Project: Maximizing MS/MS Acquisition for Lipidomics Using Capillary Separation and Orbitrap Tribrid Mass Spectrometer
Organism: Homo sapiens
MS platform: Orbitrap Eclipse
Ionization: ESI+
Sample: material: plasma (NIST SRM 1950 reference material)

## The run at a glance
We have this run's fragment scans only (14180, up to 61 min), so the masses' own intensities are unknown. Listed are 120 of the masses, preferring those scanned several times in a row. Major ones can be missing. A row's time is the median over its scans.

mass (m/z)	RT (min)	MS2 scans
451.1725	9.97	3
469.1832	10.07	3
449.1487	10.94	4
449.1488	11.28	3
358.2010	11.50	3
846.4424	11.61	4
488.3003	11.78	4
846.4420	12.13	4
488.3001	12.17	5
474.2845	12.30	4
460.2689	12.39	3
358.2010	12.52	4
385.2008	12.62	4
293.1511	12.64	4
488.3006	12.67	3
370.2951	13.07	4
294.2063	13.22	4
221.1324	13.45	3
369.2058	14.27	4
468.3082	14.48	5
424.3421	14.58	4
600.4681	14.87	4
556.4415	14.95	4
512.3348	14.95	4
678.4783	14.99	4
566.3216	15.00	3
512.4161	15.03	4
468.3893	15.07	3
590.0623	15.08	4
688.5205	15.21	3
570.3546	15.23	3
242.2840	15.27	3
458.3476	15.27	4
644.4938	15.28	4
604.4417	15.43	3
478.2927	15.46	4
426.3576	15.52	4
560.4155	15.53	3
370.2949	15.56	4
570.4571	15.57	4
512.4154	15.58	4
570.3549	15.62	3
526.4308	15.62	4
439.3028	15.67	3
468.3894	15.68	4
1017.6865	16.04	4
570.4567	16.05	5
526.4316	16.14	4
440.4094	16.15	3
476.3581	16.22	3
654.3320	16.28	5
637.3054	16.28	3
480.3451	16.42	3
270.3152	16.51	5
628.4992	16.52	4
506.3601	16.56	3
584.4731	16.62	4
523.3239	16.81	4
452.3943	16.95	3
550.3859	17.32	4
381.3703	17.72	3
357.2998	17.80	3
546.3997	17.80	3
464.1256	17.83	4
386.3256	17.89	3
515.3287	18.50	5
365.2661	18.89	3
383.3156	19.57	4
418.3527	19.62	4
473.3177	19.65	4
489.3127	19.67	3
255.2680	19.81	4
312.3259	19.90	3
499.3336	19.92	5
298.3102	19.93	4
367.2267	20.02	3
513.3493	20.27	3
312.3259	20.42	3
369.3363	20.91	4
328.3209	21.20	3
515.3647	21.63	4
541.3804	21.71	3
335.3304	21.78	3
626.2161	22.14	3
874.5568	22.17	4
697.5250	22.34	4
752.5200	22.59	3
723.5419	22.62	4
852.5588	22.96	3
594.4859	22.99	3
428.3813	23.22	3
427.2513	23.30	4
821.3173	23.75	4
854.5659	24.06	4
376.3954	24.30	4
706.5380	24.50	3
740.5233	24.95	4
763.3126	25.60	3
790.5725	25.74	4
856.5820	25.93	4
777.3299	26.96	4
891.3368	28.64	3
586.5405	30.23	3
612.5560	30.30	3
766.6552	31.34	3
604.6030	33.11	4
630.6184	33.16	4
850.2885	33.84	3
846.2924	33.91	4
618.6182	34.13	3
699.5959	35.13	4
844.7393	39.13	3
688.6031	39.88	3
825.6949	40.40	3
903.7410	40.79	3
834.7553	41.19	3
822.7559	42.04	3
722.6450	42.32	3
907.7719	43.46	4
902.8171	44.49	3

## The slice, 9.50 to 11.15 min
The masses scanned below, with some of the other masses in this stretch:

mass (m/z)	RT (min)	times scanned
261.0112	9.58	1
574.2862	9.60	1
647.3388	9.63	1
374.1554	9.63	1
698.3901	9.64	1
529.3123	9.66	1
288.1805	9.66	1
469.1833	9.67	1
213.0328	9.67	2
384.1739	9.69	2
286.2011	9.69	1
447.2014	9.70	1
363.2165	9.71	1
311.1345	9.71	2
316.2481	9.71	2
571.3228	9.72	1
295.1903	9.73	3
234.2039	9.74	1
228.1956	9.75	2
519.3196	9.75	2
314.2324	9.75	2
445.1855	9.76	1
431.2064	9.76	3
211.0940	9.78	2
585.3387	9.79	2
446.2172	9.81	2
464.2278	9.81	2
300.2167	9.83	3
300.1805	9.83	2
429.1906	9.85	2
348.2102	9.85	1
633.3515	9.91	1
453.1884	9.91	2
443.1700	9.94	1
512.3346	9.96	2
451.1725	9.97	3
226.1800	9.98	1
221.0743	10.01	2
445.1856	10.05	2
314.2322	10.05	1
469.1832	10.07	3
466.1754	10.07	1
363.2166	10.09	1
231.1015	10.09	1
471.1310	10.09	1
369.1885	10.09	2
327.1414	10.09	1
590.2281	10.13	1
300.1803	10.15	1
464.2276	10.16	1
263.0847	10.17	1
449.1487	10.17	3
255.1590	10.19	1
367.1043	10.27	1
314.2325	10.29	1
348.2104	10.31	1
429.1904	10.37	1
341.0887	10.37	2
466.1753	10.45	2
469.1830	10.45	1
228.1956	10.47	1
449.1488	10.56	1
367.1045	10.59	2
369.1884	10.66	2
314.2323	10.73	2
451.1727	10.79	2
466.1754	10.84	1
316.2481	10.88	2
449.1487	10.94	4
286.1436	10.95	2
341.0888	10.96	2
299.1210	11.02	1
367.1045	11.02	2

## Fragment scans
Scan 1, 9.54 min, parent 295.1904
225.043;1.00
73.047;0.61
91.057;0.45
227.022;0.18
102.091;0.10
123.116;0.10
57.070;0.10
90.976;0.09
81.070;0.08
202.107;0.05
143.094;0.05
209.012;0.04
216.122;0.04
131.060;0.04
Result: Likely siloxane background ion.

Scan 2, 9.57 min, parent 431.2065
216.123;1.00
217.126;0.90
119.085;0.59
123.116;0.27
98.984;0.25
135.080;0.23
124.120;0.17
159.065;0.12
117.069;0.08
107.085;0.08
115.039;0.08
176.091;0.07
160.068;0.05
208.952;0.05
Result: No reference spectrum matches. No confident formula. Fragments with one fitting formula: 159.065 C7H11O4+, 135.080 C9H11O+, 123.116 C9H15+, 119.085 C9H11+, 117.069 C9H9+, 115.039 C5H7O3+, 107.085 C8H11+.

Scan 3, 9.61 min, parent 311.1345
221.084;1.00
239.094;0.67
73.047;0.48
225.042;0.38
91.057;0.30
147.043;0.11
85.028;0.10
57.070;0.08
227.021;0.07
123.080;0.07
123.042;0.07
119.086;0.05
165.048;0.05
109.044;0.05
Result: Likely siloxane background ion.

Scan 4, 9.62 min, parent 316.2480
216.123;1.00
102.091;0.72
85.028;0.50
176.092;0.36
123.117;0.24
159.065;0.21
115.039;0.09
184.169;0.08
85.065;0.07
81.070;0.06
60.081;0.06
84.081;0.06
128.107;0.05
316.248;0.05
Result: Lipid: CAR 10:0 (C17H33NO4, [M+H]+).
Peak formulas, by exact mass:
  m/z 316.248 C17H34NO4+ precursor
  m/z 216.123 C10H18NO4+
  m/z 184.169 C11H22NO+
  m/z 176.092 C7H14NO4+
  m/z 159.065 C7H11O4+
  m/z 128.107 C7H14NO+
  m/z 123.117 C9H15+
  m/z 115.039 C5H7O3+
  m/z 102.091 C5H12NO+
  m/z 85.065 C5H9O+
  m/z 85.028 C4H5O2+
  m/z 84.081 C5H10N+
  m/z 81.070 C6H9+
  m/z 60.081 C3H10N+

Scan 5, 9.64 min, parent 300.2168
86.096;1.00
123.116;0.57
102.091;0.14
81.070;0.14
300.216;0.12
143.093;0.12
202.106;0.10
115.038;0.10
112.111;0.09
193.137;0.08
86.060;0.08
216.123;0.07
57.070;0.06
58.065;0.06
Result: Tentative composition C16H30NO4+.
Ranked candidates for C16H29NO4 [M+H]+:
  0.04 CC(=O)CCC(=O)OC1CC(C)(C)N(CCO)C(C)(C)C1
  0.04 CCN1C(C)(C)CC(OC(=O)CCCC(=O)O)CC1(C)C (in silico)
  0.03 CCN1C(C)(C)CC(OC(=O)CCC(=O)OC)CC1(C)C
  0.89 not listed
Peak formulas, by exact mass:
  m/z 300.216 C16H30NO4+ precursor
  m/z 216.123 C10H18NO4+
  m/z 202.106 C9H16NO4+
  m/z 123.116 C9H15+
  m/z 115.038 C5H7O3+
  m/z 112.111 C7H14N+
  m/z 102.091 C5H12NO+
  m/z 86.096 C5H12N+
  m/z 86.060 C4H8NO+
  m/z 81.070 C6H9+
  m/z 58.065 C3H8N+
  m/z 57.070 C4H9+

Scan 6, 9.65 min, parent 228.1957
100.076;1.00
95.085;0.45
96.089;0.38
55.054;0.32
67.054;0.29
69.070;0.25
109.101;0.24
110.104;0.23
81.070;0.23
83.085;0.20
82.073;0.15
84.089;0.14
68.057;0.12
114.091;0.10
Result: Ion formula C13H26NO2+; adduct and structure open.
Peak formulas, by exact mass:
  m/z 114.091 C6H12NO+
  m/z 109.101 C8H13+
  m/z 100.076 C5H10NO+
  m/z 95.085 C7H11+
  m/z 83.085 C6H11+
  m/z 81.070 C6H9+
  m/z 69.070 C5H9+
  m/z 67.054 C5H7+
  m/z 55.054 C4H7+

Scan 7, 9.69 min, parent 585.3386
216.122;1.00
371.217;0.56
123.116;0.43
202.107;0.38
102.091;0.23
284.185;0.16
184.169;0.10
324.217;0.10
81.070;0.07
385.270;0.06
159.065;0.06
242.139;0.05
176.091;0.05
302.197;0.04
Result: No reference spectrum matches. No confident formula. Fragments with one fitting formula: 123.116 C9H15+, 102.091 C5H12NO+, 81.070 C6H9+.

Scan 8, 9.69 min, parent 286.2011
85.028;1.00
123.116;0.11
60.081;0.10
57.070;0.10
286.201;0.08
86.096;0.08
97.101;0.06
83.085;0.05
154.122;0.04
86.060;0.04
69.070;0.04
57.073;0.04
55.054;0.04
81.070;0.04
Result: acylcarnitine; CAR 8:1; C15H27NO4; [M+H]+. Double-bond position and branching are not determined.
Peak formulas, by exact mass:
  m/z 286.201 C15H28NO4+ precursor
  m/z 154.122 C9H16NO+
  m/z 123.116 C9H15+
  m/z 97.101 C7H13+
  m/z 86.096 C5H12N+
  m/z 86.060 C4H8NO+
  m/z 85.028 C4H5O2+
  m/z 83.085 C6H11+
  m/z 69.070 C5H9+
  m/z 60.081 C3H10N+
  m/z 57.070 C4H9+

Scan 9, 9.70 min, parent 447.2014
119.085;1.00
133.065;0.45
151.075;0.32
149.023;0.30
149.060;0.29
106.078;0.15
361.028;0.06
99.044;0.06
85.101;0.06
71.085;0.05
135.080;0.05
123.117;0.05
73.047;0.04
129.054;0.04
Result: Ion C24H31O8+, likely [M+H]+ of C24H30O8; structure open.
Peak formulas, by exact mass:
  m/z 151.075 C9H11O2+
  m/z 149.060 C9H9O2+
  m/z 149.023 C8H5O3+
  m/z 135.080 C9H11O+
  m/z 133.065 C9H9O+
  m/z 129.054 C6H9O3+
  m/z 123.117 C9H15+
  m/z 119.085 C9H11+
  m/z 106.078 C8H10+•
  m/z 99.044 C5H7O2+
  m/z 85.101 C6H13+
  m/z 71.085 C5H11+

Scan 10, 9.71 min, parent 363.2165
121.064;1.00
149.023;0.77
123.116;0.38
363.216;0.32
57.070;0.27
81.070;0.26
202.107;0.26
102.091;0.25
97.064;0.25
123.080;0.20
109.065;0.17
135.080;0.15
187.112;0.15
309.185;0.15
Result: [M+H]+ of C21H30O5: Hydrocortisone, CC12CCC(=O)C=C1CCC1C2C(O)CC2(C)C1CCC2(O)C(=O)CO, or an isomer much like it.
Ranked candidates for C21H30O5 [M+H]+:
  0.45 Hydrocortisone, CC12CCC(=O)C=C1CCC1C2C(O)CC2(C)C1CCC2(O)C(=O)CO
  0.12 18-hydroxycorticosterone, CC12CCC(=O)C=C1CCC1C2C(O)CC2(CO)C(C(=O)CO)CCC12
  0.07 CC12CCC(=O)C=C1CCC1C2C(OCC(=O)O)CC2(C)C(O)CCC12
  0.06 CC12CCC(=O)C=C1CCC1C2C(O)(O)CC2(C)C(C(=O)CO)CCC12
  0.04 CC12CCC(=O)C=C1CCC1C2C(O)CC2(C)C(C(O)C(=O)O)CCC12
  0.26 not listed
Peak formulas, by exact mass:
  m/z 363.216 C21H31O5+ precursor
  m/z 187.112 C13H15O+
  m/z 149.023 C8H5O3+
  m/z 135.080 C9H11O+
  m/z 123.116 C9H15+
  m/z 123.080 C8H11O+
  m/z 121.064 C8H9O+
  m/z 109.065 C7H9O+
  m/z 97.064 C6H9O+
  m/z 81.070 C6H9+
  m/z 57.070 C4H9+

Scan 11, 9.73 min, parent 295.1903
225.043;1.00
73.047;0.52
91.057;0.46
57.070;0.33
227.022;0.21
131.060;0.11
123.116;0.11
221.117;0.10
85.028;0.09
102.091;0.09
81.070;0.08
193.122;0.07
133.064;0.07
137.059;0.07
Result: Likely siloxane background ion.

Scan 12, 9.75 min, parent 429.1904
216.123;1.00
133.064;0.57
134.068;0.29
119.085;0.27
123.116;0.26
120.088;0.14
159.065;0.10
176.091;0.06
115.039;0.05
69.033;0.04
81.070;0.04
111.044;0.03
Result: Tentative composition C24H29O7+. This ion alone may not settle the call. Some main peaks are unassigned, so the spectrum may be mixed.

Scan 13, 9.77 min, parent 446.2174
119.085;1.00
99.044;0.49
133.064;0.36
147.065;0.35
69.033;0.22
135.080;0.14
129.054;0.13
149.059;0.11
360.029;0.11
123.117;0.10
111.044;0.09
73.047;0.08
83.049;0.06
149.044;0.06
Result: Ion C24H32NO7+, likely [M+NH4]+ of C24H28O7; structure open. A better scan would help confirm this.
Peak formulas, by exact mass:
  m/z 149.059 C9H9O2+
  m/z 149.044 C5H9O5+
  m/z 147.065 C6H11O4+
  m/z 135.080 C9H11O+
  m/z 133.064 C9H9O+
  m/z 129.054 C6H9O3+
  m/z 123.117 C9H15+
  m/z 119.085 C9H11+
  m/z 111.044 C6H7O2+
  m/z 99.044 C5H7O2+
  m/z 83.049 C5H7O+
  m/z 69.033 C4H5O+

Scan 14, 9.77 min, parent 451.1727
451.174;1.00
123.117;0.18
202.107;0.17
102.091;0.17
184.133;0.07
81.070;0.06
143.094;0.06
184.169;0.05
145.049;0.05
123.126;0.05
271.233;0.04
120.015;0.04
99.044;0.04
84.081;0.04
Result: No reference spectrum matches. No confident formula. Fragments with one fitting formula: 123.117 C9H15+, 102.091 C5H12NO+, 99.044 C5H7O2+, 81.070 C6H9+.

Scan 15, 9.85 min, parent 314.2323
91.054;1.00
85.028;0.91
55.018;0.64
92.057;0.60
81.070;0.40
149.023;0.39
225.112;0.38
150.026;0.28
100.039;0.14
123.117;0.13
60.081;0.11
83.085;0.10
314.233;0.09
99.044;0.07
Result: Level 3: CAR 10:1 | C17H31NO4 | [M+H]+.
Peak formulas, by exact mass:
  m/z 314.233 C17H32NO4+ precursor
  m/z 123.117 C9H15+
  m/z 100.039 C4H6NO2+
  m/z 99.044 C5H7O2+
  m/z 91.054 C7H7+
  m/z 85.028 C4H5O2+
  m/z 83.085 C6H11+
  m/z 81.070 C6H9+
  m/z 60.081 C3H10N+
  m/z 55.018 C3H3O+

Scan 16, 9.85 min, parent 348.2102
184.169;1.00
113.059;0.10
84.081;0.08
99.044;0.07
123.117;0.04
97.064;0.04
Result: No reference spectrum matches. No confident formula. Fragments with one fitting formula: 113.059 C6H9O2+, 99.044 C5H7O2+, 84.081 C5H10N+.

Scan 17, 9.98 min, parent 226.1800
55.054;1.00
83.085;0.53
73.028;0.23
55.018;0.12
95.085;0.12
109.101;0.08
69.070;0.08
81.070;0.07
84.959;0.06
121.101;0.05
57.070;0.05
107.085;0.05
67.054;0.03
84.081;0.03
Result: Ion C13H24NO2+, likely [M+NH4]+ of C13H20O2; structure open.
Peak formulas, by exact mass:
  m/z 121.101 C9H13+
  m/z 109.101 C8H13+
  m/z 107.085 C8H11+
  m/z 95.085 C7H11+
  m/z 83.085 C6H11+
  m/z 81.070 C6H9+
  m/z 73.028 C3H5O2+
  m/z 69.070 C5H9+
  m/z 57.070 C4H9+
  m/z 55.054 C4H7+
  m/z 55.018 C3H3O+

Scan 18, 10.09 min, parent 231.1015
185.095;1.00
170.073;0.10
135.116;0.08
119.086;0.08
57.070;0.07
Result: Ion C14H15O3+, likely [M+H]+ of C14H14O3; structure open.
Peak formulas, by exact mass:
  m/z 185.095 C13H13O+
  m/z 119.086 C9H11+
  m/z 57.070 C4H9+

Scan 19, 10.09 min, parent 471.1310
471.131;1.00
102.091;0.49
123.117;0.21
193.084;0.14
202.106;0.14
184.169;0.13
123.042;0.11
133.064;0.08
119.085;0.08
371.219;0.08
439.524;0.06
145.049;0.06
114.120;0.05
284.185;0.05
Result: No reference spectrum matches. No confident formula. Fragments with one fitting formula: 145.049 C6H9O4+, 123.117 C9H15+, 119.085 C9H11+, 102.091 C5H12NO+.

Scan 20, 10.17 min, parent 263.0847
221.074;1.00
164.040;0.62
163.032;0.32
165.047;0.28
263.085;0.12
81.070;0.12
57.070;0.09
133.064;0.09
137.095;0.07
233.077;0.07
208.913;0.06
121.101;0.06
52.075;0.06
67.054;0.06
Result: Ion C13H15N2O2S+, likely [M+H]+ of C13H14N2O2S; structure open.
Peak formulas, by exact mass:
  m/z 263.085 C13H15N2O2S+ precursor
  m/z 221.074 C11H13N2OS+
  m/z 165.047 C8H9N2S+
  m/z 164.040 C8H8N2S+•
  m/z 163.032 C8H7N2S+
  m/z 137.095 C9H13O+
  m/z 133.064 C9H9O+
  m/z 121.101 C9H13+
  m/z 81.070 C6H9+
  m/z 67.054 C5H7+
  m/z 57.070 C4H9+

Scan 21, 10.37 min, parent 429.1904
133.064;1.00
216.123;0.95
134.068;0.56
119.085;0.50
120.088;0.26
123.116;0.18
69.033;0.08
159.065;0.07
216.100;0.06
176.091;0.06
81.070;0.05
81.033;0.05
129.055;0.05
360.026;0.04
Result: Tentative composition C24H29O7+. This ion alone may not settle the call. Some main peaks are unassigned, so the spectrum may be mixed.

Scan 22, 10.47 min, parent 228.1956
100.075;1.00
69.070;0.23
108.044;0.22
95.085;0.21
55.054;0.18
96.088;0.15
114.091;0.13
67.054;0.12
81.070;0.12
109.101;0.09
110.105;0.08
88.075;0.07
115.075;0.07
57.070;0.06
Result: Ion formula C13H26NO2+; adduct and structure open.
Peak formulas, by exact mass:
  m/z 115.075 C6H11O2+
  m/z 114.091 C6H12NO+
  m/z 109.101 C8H13+
  m/z 100.075 C5H10NO+
  m/z 95.085 C7H11+
  m/z 88.075 C4H10NO+
  m/z 81.070 C6H9+
  m/z 69.070 C5H9+
  m/z 67.054 C5H7+
  m/z 57.070 C4H9+
  m/z 55.054 C4H7+

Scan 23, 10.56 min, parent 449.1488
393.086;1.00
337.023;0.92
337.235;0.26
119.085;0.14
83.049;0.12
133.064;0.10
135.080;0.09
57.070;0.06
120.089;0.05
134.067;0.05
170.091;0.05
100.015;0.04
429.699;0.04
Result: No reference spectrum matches. Formula candidates: C28H21N2O4+, score 0.18. Mass differences fit C4H8 to 393.086. Fragments with one fitting formula: 135.080 C9H11O+, 119.085 C9H11+, 83.049 C5H7O+, 57.070 C4H9+.

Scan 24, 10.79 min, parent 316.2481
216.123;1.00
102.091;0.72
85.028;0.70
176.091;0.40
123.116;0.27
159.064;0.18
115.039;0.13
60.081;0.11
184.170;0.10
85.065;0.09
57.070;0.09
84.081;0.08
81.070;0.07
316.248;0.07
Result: Ion formula C17H34NO4+; adduct and structure open.
Peak formulas, by exact mass:
  m/z 316.248 C17H34NO4+ precursor
  m/z 216.123 C10H18NO4+
  m/z 184.170 C11H22NO+
  m/z 176.091 C7H14NO4+
  m/z 159.064 C7H11O4+
  m/z 123.116 C9H15+
  m/z 115.039 C5H7O3+
  m/z 102.091 C5H12NO+
  m/z 85.065 C5H9O+
  m/z 85.028 C4H5O2+
  m/z 84.081 C5H10N+
  m/z 81.070 C6H9+
  m/z 60.081 C3H10N+
  m/z 57.070 C4H9+

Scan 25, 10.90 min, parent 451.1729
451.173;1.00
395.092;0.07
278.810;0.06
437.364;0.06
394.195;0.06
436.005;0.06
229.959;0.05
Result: Tentative composition C24H28NaO7+. This ion alone may not settle the call.

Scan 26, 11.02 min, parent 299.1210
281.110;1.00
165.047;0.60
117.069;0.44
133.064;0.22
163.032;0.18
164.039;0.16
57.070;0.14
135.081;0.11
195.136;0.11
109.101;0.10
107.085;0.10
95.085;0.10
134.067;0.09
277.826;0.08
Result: Ion C17H19N2OS+, likely [M+H]+ of C17H18N2OS; structure open.
Ranked candidates for C17H18N2OS [M+H]+:
  0.23 Cc1ccc2nc(SCC(C)(O)c3ccccc3)[nH]c2c1
  0.77 not listed
Peak formulas, by exact mass:
  m/z 281.110 C17H17N2S+
  m/z 165.047 C8H9N2S+
  m/z 164.039 C8H8N2S+•
  m/z 163.032 C8H7N2S+
  m/z 135.081 C9H11O+
  m/z 133.064 C9H9O+
  m/z 117.069 C9H9+
  m/z 109.101 C8H13+
  m/z 107.085 C8H11+
  m/z 95.085 C7H11+
  m/z 57.070 C4H9+

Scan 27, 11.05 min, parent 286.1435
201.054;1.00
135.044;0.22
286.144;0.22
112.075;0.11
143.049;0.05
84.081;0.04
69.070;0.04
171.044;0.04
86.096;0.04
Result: Piperine, C17H19NO3, [M+H]+, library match (level 2). SMILES c12ccc(C=CC=CC(=O)N3CCCCC3)cc1OCO2.
Peak formulas, by exact mass:
  m/z 286.144 C17H20NO3+ precursor
  m/z 201.054 C12H9O3+ (*C(=O)C=CC=Cc1ccc2c(c1)OCO2)
  m/z 171.044 C11H7O2+
  m/z 143.049 C10H7O+
  m/z 135.044 C8H7O2+
  m/z 112.075 C6H10NO+ (*C(=O)N1CCCCC1)
  m/z 86.096 C5H12N+ (*N1CCCCC1)
  m/z 84.081 C5H10N+ tetrahydropyridinium (piperidine type)
  m/z 69.070 C5H9+

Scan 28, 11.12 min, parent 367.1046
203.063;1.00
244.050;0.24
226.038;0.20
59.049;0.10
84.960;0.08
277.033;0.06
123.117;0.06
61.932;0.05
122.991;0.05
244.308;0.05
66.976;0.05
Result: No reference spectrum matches. No confident formula. Fragments with one fitting formula: 123.117 C9H15+, 59.049 C3H7O+.

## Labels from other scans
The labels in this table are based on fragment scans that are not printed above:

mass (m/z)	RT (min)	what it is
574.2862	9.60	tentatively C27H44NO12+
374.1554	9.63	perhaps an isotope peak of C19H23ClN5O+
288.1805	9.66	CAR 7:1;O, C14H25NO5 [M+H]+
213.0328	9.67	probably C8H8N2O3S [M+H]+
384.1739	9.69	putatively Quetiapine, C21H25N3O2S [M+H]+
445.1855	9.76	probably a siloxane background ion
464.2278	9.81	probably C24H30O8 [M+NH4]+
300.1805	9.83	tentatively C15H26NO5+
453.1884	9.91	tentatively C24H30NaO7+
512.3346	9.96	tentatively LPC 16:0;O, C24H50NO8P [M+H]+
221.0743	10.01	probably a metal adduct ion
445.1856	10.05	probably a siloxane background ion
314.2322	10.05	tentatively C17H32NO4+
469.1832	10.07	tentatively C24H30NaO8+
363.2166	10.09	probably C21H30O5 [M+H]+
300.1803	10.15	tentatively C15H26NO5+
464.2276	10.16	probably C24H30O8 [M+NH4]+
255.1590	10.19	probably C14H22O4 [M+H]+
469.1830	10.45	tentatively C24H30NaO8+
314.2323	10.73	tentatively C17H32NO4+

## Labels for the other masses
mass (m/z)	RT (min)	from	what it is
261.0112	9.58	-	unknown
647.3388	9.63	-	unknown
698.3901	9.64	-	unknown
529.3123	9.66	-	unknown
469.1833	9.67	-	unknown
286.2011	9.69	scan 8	CAR 8:1, C15H27NO4 [M+H]+
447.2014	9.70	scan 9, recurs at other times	probably C24H30O8 [M+H]+ (perhaps background, or a peak's tail)
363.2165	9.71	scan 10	Hydrocortisone or an isomer, C21H30O5 [M+H]+
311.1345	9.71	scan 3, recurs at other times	probably a siloxane background ion (perhaps background, or a peak's tail)
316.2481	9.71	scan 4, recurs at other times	CAR 10:0, C17H33NO4 [M+H]+ (perhaps background, or a peak's tail)
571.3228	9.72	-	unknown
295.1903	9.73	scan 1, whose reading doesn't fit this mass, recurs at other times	unknown (perhaps background, or a peak's tail)
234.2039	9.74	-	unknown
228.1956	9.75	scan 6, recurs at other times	C13H26NO2+ (perhaps background, or a peak's tail)
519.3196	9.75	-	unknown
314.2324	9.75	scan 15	CAR 10:1, C17H31NO4 [M+H]+
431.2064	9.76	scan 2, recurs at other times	unknown (perhaps background, or a peak's tail)
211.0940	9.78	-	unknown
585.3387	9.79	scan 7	unknown
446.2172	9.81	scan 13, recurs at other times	probably C24H28O7 [M+NH4]+ (perhaps background, or a peak's tail)
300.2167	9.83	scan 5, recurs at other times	tentatively C16H30NO4+ (perhaps background, or a peak's tail)
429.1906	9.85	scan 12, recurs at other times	tentatively C24H29O7+ (the spectrum may be mixed) (perhaps background, or a peak's tail)
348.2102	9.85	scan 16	unknown
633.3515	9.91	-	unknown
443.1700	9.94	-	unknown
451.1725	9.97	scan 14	unknown
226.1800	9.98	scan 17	probably C13H20O2 [M+NH4]+
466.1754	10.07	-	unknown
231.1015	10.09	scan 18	probably C14H14O3 [M+H]+
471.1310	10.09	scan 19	unknown
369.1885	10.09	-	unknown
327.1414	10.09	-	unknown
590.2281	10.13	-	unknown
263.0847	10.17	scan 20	probably C13H14N2O2S [M+H]+
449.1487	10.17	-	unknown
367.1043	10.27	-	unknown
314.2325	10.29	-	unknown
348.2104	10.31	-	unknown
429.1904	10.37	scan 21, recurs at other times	tentatively C24H29O7+ (the spectrum may be mixed) (perhaps background, or a peak's tail)
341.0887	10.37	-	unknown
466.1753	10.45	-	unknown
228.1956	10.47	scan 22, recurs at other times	C13H26NO2+ (perhaps background, or a peak's tail)
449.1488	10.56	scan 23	unknown
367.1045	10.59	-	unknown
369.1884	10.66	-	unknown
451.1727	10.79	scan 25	tentatively C24H28NaO7+
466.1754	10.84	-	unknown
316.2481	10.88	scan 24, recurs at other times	C17H34NO4+ (perhaps background, or a peak's tail)
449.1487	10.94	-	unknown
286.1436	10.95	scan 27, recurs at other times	putatively Piperine, C17H19NO3 [M+H]+ (perhaps background, or a peak's tail)
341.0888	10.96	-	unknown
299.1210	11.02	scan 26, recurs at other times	probably C17H18N2OS [M+H]+ (perhaps background, or a peak's tail)
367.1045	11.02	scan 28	unknown